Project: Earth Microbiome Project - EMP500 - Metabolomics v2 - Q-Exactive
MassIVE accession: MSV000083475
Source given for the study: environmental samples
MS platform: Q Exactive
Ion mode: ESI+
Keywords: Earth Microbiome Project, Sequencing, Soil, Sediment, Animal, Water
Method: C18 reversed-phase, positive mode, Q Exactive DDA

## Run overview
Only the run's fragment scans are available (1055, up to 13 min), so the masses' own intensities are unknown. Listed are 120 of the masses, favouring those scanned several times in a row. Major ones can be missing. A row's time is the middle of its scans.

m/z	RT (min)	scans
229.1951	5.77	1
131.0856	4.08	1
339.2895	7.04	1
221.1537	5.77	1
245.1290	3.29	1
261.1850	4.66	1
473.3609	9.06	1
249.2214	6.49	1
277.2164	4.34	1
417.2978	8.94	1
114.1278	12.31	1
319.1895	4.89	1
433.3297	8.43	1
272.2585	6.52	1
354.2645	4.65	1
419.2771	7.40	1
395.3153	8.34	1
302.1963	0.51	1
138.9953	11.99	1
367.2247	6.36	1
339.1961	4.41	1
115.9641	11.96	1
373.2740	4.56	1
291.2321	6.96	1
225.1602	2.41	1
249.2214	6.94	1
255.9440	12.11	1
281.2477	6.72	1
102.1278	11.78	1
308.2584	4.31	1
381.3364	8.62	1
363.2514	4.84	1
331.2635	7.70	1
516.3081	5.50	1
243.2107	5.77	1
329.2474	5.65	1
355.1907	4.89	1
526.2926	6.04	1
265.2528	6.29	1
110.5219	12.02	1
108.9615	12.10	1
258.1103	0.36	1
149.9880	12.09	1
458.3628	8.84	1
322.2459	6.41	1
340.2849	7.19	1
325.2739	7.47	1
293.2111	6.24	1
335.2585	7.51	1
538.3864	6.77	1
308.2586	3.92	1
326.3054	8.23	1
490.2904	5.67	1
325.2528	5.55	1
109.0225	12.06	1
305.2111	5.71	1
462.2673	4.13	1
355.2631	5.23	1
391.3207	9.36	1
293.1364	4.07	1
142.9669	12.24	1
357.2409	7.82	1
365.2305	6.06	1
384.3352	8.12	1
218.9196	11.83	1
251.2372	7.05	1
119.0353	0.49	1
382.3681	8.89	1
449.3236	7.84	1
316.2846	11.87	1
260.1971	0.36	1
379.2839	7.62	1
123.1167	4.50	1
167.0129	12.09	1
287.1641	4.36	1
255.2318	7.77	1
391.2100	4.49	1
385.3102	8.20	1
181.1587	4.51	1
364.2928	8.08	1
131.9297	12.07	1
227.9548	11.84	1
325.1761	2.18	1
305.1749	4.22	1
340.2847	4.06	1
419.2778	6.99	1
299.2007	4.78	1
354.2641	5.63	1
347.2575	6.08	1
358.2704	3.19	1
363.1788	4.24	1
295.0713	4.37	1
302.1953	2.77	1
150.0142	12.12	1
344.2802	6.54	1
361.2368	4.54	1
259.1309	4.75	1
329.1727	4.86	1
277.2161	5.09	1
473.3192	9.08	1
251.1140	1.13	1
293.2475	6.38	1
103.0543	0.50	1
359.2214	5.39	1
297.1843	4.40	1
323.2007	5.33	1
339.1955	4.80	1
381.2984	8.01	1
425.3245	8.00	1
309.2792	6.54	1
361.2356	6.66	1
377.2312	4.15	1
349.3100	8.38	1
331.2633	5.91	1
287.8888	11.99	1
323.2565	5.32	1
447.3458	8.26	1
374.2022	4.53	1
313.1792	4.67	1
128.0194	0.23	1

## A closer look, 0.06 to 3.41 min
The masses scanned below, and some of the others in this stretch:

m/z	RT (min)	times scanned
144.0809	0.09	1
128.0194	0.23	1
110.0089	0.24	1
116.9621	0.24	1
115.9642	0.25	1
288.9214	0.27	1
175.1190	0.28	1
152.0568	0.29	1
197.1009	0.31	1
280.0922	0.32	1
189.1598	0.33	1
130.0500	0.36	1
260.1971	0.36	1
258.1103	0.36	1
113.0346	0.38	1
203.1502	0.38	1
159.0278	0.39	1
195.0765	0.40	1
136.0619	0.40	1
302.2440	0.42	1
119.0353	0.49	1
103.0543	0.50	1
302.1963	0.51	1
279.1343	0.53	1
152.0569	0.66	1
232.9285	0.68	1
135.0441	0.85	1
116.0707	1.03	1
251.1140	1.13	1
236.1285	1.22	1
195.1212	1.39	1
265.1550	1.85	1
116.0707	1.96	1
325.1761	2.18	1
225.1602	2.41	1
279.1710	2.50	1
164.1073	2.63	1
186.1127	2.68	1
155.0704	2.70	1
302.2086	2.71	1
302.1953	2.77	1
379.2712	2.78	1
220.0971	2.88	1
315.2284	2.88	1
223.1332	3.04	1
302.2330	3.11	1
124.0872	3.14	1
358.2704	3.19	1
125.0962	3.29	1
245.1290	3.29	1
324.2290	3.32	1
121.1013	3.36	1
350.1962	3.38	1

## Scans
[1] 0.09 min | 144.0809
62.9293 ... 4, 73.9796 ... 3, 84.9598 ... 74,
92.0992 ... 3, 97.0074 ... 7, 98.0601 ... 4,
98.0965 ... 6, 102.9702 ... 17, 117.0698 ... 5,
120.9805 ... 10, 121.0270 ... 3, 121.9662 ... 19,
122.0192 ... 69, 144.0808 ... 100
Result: Best ion formula, uncertain: C10H10N+. This spectrum alone may not be enough to confirm it. Much of the strong signal is not assigned to this ion.

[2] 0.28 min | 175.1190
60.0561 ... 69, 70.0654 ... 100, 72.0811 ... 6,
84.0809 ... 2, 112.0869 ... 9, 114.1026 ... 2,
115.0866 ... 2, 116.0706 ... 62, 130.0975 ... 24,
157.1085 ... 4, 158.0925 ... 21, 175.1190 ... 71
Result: Putatively Arginine (C6H14N4O2, [M+H]+): N=C(N)NCCCC(N)C(=O)O. Compound class: Carboxylic acids and derivatives.
Peak formulas, by exact mass:
m/z 175.1190 C6H15N4O2+ (precursor)
m/z 158.0925 C6H12N3O2+ (loss of NH3)
m/z 157.1085 C6H13N4O+ (loss of H2O)
m/z 130.0975 C5H12N3O+ (loss of CH3NO)
m/z 116.0706 C5H10NO2+ (*CCCC(N)C(=O)O)
m/z 115.0866 C5H11N2O+ (loss of CH4N2O)
m/z 114.1026 C5H12N3+ (loss of CH3NO2)
m/z 112.0869 C5H10N3+ (loss of CH5NO2)
m/z 72.0811 C4H10N+
m/z 70.0654 C4H8N+

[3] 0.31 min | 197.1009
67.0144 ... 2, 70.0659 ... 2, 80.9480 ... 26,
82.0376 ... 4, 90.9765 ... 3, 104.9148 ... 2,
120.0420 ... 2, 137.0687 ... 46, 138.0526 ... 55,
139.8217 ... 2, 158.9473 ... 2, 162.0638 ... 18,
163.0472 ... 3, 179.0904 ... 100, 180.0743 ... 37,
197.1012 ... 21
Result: Elutes with scan 2, and together they fit one molecule, C6H14N4O2, as [M+H]+ there and [M+Na]+ here. [M+Na]+, C6H14N4O2, N=C(N)NCCCC(N)C(=O)O, Arginine [level 2]. Class: Organic acids and derivatives / Carboxylic acids and derivatives.
Peak formulas, by exact mass:
m/z 197.1012 C6H14N4NaO2+ (precursor)
m/z 180.0743 C6H11N3NaO2+ (loss of NH3)
m/z 179.0904 C6H12N4NaO+ (loss of H2O)
m/z 138.0526 C5H9NNaO2+ (loss of CH5N3)
m/z 137.0687 C5H10N2NaO+ (loss of CH4N2O)

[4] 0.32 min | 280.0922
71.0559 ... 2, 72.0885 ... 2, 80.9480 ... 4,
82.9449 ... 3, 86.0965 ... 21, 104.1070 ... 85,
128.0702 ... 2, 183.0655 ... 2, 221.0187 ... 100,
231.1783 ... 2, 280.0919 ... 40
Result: C8H20NO6P, seen as [M+Na]+; assigned to Glycero-3-phosphocholine, C[N+](C)(C)CCOP(=O)([O-])OCC(O)CO. Class: Glycerophospholipids.
Chance of each structure for C8H20NO6P [M+Na]+:
Glycero-3-phosphocholine, C[N+](C)(C)CCOP(=O)([O-])OCC(O)CO: 0.98
other: 0.02
Peak formulas, by exact mass:
m/z 280.0919 C8H20NNaO6P+ (precursor)
m/z 221.0187 C5H11NaO6P+ (*CCOP(=O)([O-])OCC(O)CO)
m/z 104.1070 C5H14NO+ choline
m/z 86.0965 C5H12N+

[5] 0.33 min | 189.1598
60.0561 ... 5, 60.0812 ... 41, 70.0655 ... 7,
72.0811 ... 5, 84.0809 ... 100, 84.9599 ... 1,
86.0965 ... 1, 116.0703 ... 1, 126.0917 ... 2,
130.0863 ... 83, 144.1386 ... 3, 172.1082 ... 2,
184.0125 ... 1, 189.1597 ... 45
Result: Ion formula C9H21N2O2+; adduct and structure open. Class: Carboxylic acids and derivatives.
Peak formulas, by exact mass:
m/z 189.1597 C9H21N2O2+ (precursor)
m/z 130.0863 C6H12NO2+ (loss of C3H9N)
m/z 84.0809 C5H10N+
m/z 72.0811 C4H10N+
m/z 70.0655 C4H8N+
m/z 60.0812 C3H10N+

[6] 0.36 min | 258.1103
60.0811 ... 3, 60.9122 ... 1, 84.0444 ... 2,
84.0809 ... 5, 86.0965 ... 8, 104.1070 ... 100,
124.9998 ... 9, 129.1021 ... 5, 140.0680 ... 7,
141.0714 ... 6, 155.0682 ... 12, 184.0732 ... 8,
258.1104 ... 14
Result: Appears at about the same time as scan 4, and the two masses fit one molecule, C8H20NO6P, as [M+Na]+ there and [M+H]+ here. Without that clue: Putatively Glycero-3-phosphocholine (C8H21NO6P, [M]+): C[N+](C)(C)CCOP(=O)(O)OCC(O)CO. Belongs to Lipids and lipid-like molecules / Glycerophospholipids.
Peak formulas, by exact mass:
m/z 258.1104 C8H21NO6P+ (precursor)
m/z 184.0732 C5H15NO4P+ (loss of C3H6O2)
m/z 124.9998 C2H6O4P+
m/z 104.1070 C5H14NO+
m/z 86.0965 C5H12N+
m/z 60.0811 C3H10N+

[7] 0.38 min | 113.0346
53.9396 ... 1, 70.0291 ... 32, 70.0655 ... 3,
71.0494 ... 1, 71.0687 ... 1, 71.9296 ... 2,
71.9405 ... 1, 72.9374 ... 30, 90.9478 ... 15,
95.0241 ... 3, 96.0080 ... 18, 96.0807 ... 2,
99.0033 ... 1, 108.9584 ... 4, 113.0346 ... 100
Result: Likely Uracil, O=c1cc[nH]c(=O)[nH]1 (C4H4N2O2, [M+H]+). Class: Diazines.
Chance of each structure for C4H4N2O2 [M+H]+:
Uracil, O=c1cc[nH]c(=O)[nH]1: 0.78
other: 0.22
Peak formulas, by exact mass:
m/z 113.0346 C4H5N2O2+ (precursor)
m/z 96.0080 C4H2NO2+ (loss of NH3)
m/z 95.0241 C4H3N2O+ (loss of H2O)
m/z 70.0291 C3H4NO+ (loss of HNCO)

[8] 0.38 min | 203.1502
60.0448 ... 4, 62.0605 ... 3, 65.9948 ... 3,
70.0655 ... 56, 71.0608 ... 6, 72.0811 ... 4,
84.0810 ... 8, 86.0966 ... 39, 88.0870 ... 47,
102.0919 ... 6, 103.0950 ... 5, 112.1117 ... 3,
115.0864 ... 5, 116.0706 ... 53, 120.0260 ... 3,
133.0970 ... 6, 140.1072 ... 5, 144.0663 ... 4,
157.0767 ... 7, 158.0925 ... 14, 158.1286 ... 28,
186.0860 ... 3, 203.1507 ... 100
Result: Ion C8H19N4O2+, likely [M+H]+ of C8H18N4O2; structure open. Class: Carboxylic acids and derivatives.
Chance of each structure for C8H18N4O2 [M+H]+:
Symmetric dimethylarginine, CN=C(NC)NCCCC(N)C(=O)O: 0.21
other: 0.79
Peak formulas, by exact mass:
m/z 203.1507 C8H19N4O2+ (precursor)
m/z 158.1286 C7H16N3O+ (loss of CH3NO)
m/z 158.0925 C6H12N3O2+ (loss of C2H7N)
m/z 116.0706 C5H10NO2+ (loss of C3H9N3)
m/z 115.0864 C5H11N2O+ (loss of C3H8N2O)
m/z 112.1117 C7H14N+ (loss of CH5N3O2)
m/z 102.0919 C5H12NO+
m/z 88.0870 C3H10N3+
m/z 86.0966 C5H12N+
m/z 84.0810 C5H10N+
m/z 72.0811 C4H10N+
m/z 71.0608 C3H7N2+
m/z 70.0655 C4H8N+
m/z 62.0605 C2H8NO+
m/z 60.0448 C2H6NO+

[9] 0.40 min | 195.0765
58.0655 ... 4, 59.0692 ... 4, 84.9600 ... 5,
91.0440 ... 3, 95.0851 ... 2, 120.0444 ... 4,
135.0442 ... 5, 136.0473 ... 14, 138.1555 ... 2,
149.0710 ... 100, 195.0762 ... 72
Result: Ion C9H11N2O3+, likely [M+H]+ of C9H10N2O3; structure open.
Chance of each structure for C9H10N2O3 [M+H]+:
2-(pyridine-3-carbonylamino)propanoic acid, CC(NC(=O)c1cccnc1)C(=O)O: 0.12
2-[(6-methylpyridine-3-carbonyl)amino]acetic acid, Cc1ccc(C(=O)NCC(=O)O)cn1 (in silico): 0.05
other: 0.83
Peak formulas, by exact mass:
m/z 195.0762 C9H11N2O3+ (precursor)
m/z 149.0710 C8H9N2O+ (loss of CH2O2)
m/z 135.0442 C8H7O2+ (loss of CH4N2O)
m/z 120.0444 C7H6NO+ (loss of C2H5NO2)
m/z 58.0655 C3H8N+

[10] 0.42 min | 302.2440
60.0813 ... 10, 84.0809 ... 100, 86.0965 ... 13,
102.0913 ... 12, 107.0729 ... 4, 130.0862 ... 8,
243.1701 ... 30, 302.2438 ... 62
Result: Best ion formula, uncertain: C15H32N3O3+.
Peak formulas, by exact mass:
m/z 302.2438 C15H32N3O3+ (precursor)
m/z 243.1701 C12H23N2O3+ (loss of C3H9N)
m/z 130.0862 C6H12NO2+
m/z 102.0913 C5H12NO+
m/z 86.0965 C5H12N+
m/z 84.0809 C5H10N+
m/z 60.0813 C3H10N+

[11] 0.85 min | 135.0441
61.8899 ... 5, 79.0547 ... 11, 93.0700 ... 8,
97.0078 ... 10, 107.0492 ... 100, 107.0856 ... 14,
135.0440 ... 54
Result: Ion formula C8H7O2+; adduct and structure open.
Peak formulas, by exact mass:
m/z 135.0440 C8H7O2+ (precursor)
m/z 107.0492 C7H7O+ (loss of CO)
m/z 79.0547 C6H7+ (loss of C2O2)

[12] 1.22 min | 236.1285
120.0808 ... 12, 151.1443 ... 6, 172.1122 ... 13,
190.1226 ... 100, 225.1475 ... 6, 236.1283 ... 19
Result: [M+H]+ of C13H17NO3; best candidate, uncertain: CCc1ccccc1OC(=O)C1CC(O)CN1. Class: Carboxylic acids and derivatives.
Chance of each structure for C13H17NO3 [M+H]+:
CCc1ccccc1OC(=O)C1CC(O)CN1: 0.52
other: 0.48
Peak formulas, by exact mass:
m/z 236.1283 C13H18NO3+ (precursor)
m/z 190.1226 C12H16NO+ (loss of CH2O2)
m/z 172.1122 C12H14N+ (loss of CH2O2 + H2O)
m/z 120.0808 C8H10N+

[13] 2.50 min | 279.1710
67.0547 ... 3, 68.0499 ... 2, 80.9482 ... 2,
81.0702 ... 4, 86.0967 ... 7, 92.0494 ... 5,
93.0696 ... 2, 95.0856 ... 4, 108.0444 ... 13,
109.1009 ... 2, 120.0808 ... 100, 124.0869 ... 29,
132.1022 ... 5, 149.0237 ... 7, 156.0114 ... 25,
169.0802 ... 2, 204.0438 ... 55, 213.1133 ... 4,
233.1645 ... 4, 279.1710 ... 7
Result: Ion C15H23N2O3+, likely [M+H]+ of C15H22N2O3; structure open. Class: Carboxylic acids and derivatives.
Chance of each structure for C15H22N2O3 [M+H]+:
H-Phe-Leu-OH, CC(C)CC(NC(=O)C(N)Cc1ccccc1)C(=O)O: 0.06
Phenylalanylisoleucine, CCC(C)C(NC(=O)C(N)Cc1ccccc1)C(=O)O: 0.04
other: 0.90
Peak formulas, by exact mass:
m/z 279.1710 C15H23N2O3+ (precursor)
m/z 149.0237 C8H5O3+
m/z 132.1022 C6H14NO2+
m/z 120.0808 C8H10N+
m/z 108.0444 C6H6NO+
m/z 92.0494 C6H6N+
m/z 86.0967 C5H12N+
m/z 81.0702 C6H9+

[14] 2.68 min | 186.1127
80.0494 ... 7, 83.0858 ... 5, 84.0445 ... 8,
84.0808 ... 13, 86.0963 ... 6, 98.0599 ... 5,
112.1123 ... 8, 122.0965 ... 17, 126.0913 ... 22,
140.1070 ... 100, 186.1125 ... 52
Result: Ion formula C9H16NO3+; adduct and structure open. Class: Carboxylic acids and derivatives.
Peak formulas, by exact mass:
m/z 186.1125 C9H16NO3+ (precursor)
m/z 140.1070 C8H14NO+ (loss of CH2O2)
m/z 126.0913 C7H12NO+ (loss of C2H4O2)
m/z 122.0965 C8H12N+ (loss of CH2O2 + H2O)
m/z 112.1123 C7H14N+ (loss of C2H2O3)
m/z 98.0599 C5H8NO+ (loss of C4H8O2)
m/z 86.0963 C5H12N+
m/z 84.0808 C5H10N+
m/z 84.0445 C4H6NO+
m/z 83.0858 C6H11+
m/z 80.0494 C5H6N+

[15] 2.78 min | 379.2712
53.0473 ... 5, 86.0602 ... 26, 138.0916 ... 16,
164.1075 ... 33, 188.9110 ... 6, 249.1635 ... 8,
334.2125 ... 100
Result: Formula candidates: C20H35N4O3+, score 0.10. Losses from the precursor: C2H7N to 334.2125. Small ions: 164.1075 C10H14NO+, 138.0916 C8H12NO+, 86.0602 C4H8NO+.

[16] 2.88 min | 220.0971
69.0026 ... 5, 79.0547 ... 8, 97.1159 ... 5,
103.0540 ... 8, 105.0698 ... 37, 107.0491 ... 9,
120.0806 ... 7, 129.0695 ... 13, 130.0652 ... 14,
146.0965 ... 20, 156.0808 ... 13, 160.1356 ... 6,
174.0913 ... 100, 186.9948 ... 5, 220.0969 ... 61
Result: Ion formula C12H14NO3+; adduct and structure open. Class: Carboxylic acids and derivatives.
Peak formulas, by exact mass:
m/z 220.0969 C12H14NO3+ (precursor)
m/z 174.0913 C11H12NO+ (loss of CH2O2)
m/z 156.0808 C11H10N+ (loss of CH2O2 + H2O)
m/z 146.0965 C10H12N+ (loss of C2H2O3)
m/z 130.0652 C9H8N+ (loss of C3H6O3)
m/z 129.0695 C10H9+ (loss of C2H5NO3)
m/z 120.0806 C8H10N+
m/z 107.0491 C7H7O+
m/z 105.0698 C8H9+
m/z 103.0540 C8H7+
m/z 79.0547 C6H7+

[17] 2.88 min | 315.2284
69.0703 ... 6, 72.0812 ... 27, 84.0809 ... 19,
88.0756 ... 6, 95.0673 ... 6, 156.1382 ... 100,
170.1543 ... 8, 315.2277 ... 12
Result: Best ion formula, uncertain: C16H31N2O4+. A better scan would help confirm this.
Peak formulas, by exact mass:
m/z 315.2277 C16H31N2O4+ (precursor)
m/z 170.1543 C10H20NO+
m/z 156.1382 C9H18NO+
m/z 88.0756 C4H10NO+
m/z 84.0809 C5H10N+
m/z 72.0812 C4H10N+
m/z 69.0703 C5H9+

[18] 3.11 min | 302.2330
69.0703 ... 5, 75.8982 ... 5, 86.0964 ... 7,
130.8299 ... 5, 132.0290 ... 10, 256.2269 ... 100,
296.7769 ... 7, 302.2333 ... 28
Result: Ion C16H32NO4+, likely [M+H]+ of C16H31NO4; structure open. Class: Carboxylic acids and derivatives.
Peak formulas, by exact mass:
m/z 302.2333 C16H32NO4+ (precursor)
m/z 256.2269 C15H30NO2+ (loss of CH2O2)
m/z 132.0290 C4H6NO4+
m/z 86.0964 C5H12N+
m/z 69.0703 C5H9+

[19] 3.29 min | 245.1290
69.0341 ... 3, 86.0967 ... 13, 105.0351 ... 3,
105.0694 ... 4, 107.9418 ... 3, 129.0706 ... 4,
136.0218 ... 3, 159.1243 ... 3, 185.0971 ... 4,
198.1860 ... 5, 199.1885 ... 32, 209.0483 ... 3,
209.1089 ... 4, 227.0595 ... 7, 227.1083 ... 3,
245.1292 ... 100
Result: Best ion formula, uncertain: C14H17N2O2+. A better scan would help confirm this.

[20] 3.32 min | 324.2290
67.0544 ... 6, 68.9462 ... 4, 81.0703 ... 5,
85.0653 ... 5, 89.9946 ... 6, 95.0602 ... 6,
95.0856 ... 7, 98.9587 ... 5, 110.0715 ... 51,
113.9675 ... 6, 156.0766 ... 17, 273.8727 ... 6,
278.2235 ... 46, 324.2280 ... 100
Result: Ion C17H30N3O3+, likely [M+H]+ of C17H29N3O3; structure open. Class: Carboxylic acids and derivatives.
Peak formulas, by exact mass:
m/z 324.2280 C17H30N3O3+ (precursor)
m/z 278.2235 C16H28N3O+ (loss of CH2O2)
m/z 156.0766 C6H10N3O2+
m/z 110.0715 C5H8N3+
m/z 95.0856 C7H11+
m/z 95.0602 C5H7N2+
m/z 85.0653 C5H9O+
m/z 81.0703 C6H9+
m/z 67.0544 C5H7+

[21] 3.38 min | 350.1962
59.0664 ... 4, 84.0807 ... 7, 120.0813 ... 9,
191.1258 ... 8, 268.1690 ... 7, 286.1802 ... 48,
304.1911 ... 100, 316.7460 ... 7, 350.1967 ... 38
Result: Ion C19H28NO5+, likely [M+H]+ of C19H27NO5; structure open. Class: Carboxylic acids and derivatives.
Peak formulas, by exact mass:
m/z 350.1967 C19H28NO5+ (precursor)
m/z 304.1911 C18H26NO3+ (loss of CH2O2)
m/z 286.1802 C18H24NO2+ (loss of CH2O2 + H2O)
m/z 268.1690 C18H22NO+
m/z 120.0813 C8H10N+
m/z 84.0807 C5H10N+

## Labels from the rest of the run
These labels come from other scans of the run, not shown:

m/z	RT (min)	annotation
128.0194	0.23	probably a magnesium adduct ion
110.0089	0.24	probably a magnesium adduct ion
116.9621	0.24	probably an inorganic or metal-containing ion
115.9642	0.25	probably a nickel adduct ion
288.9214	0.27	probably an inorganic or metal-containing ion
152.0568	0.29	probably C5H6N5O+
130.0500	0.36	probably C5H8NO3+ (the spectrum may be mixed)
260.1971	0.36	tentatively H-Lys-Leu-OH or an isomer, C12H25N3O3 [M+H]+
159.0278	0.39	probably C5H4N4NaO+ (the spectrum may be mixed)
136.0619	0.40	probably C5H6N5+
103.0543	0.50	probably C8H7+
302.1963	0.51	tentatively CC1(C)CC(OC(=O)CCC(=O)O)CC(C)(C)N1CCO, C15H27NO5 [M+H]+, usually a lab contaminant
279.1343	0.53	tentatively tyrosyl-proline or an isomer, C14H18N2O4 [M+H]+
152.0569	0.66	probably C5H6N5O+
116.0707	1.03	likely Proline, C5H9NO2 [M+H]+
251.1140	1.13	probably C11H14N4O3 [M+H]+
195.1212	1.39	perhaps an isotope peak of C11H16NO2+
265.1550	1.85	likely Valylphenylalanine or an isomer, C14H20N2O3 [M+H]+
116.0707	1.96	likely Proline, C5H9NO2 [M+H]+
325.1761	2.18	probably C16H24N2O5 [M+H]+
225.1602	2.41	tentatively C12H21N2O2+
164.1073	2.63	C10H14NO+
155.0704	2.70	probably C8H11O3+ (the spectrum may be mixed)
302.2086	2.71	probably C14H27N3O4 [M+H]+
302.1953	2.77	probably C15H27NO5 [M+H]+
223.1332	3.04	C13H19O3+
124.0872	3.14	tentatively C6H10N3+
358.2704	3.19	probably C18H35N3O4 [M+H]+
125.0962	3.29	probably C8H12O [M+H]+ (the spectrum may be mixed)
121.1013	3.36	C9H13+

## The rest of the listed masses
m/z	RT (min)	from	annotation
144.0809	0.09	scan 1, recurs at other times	tentatively C10H10N+ (the spectrum may be mixed) (perhaps background, or a peak's tail)
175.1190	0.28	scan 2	putatively Arginine, C6H14N4O2 [M+H]+
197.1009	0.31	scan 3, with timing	probably [M+Na]+ of the molecule that gives 175.1190 (putatively Arginine)
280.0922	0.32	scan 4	Glycero-3-phosphocholine, C8H20NO6P [M+Na]+
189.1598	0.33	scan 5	C9H21N2O2+
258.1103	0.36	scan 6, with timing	putatively Glycero-3-phosphocholine, C8H21NO6P [M]+, though it may just be [M+H]+ of the molecule that gives 280.0922 (Glycero-3-phosphocholine)
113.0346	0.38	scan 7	likely Uracil, C4H4N2O2 [M+H]+
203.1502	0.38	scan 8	probably C8H18N4O2 [M+H]+
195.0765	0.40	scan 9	probably C9H10N2O3 [M+H]+
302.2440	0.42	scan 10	tentatively C15H32N3O3+
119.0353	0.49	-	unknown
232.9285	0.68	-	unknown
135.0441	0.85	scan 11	C8H7O2+
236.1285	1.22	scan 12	tentatively CCc1ccccc1OC(=O)C1CC(O)CN1, C13H17NO3 [M+H]+
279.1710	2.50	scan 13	probably C15H22N2O3 [M+H]+
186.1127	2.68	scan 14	C9H16NO3+
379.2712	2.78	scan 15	unknown
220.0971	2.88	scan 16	C12H14NO3+
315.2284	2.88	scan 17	tentatively C16H31N2O4+
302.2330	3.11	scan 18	probably C16H31NO4 [M+H]+
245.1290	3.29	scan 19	tentatively C14H17N2O2+
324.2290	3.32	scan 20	probably C17H29N3O3 [M+H]+
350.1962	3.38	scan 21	probably C19H27NO5 [M+H]+

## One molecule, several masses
- At 0.28 min, 2 masses probably come from one molecule, putatively Arginine (C6H14N4O2): 175.1190 [M+H]+ and 197.1009 [M+Na]+.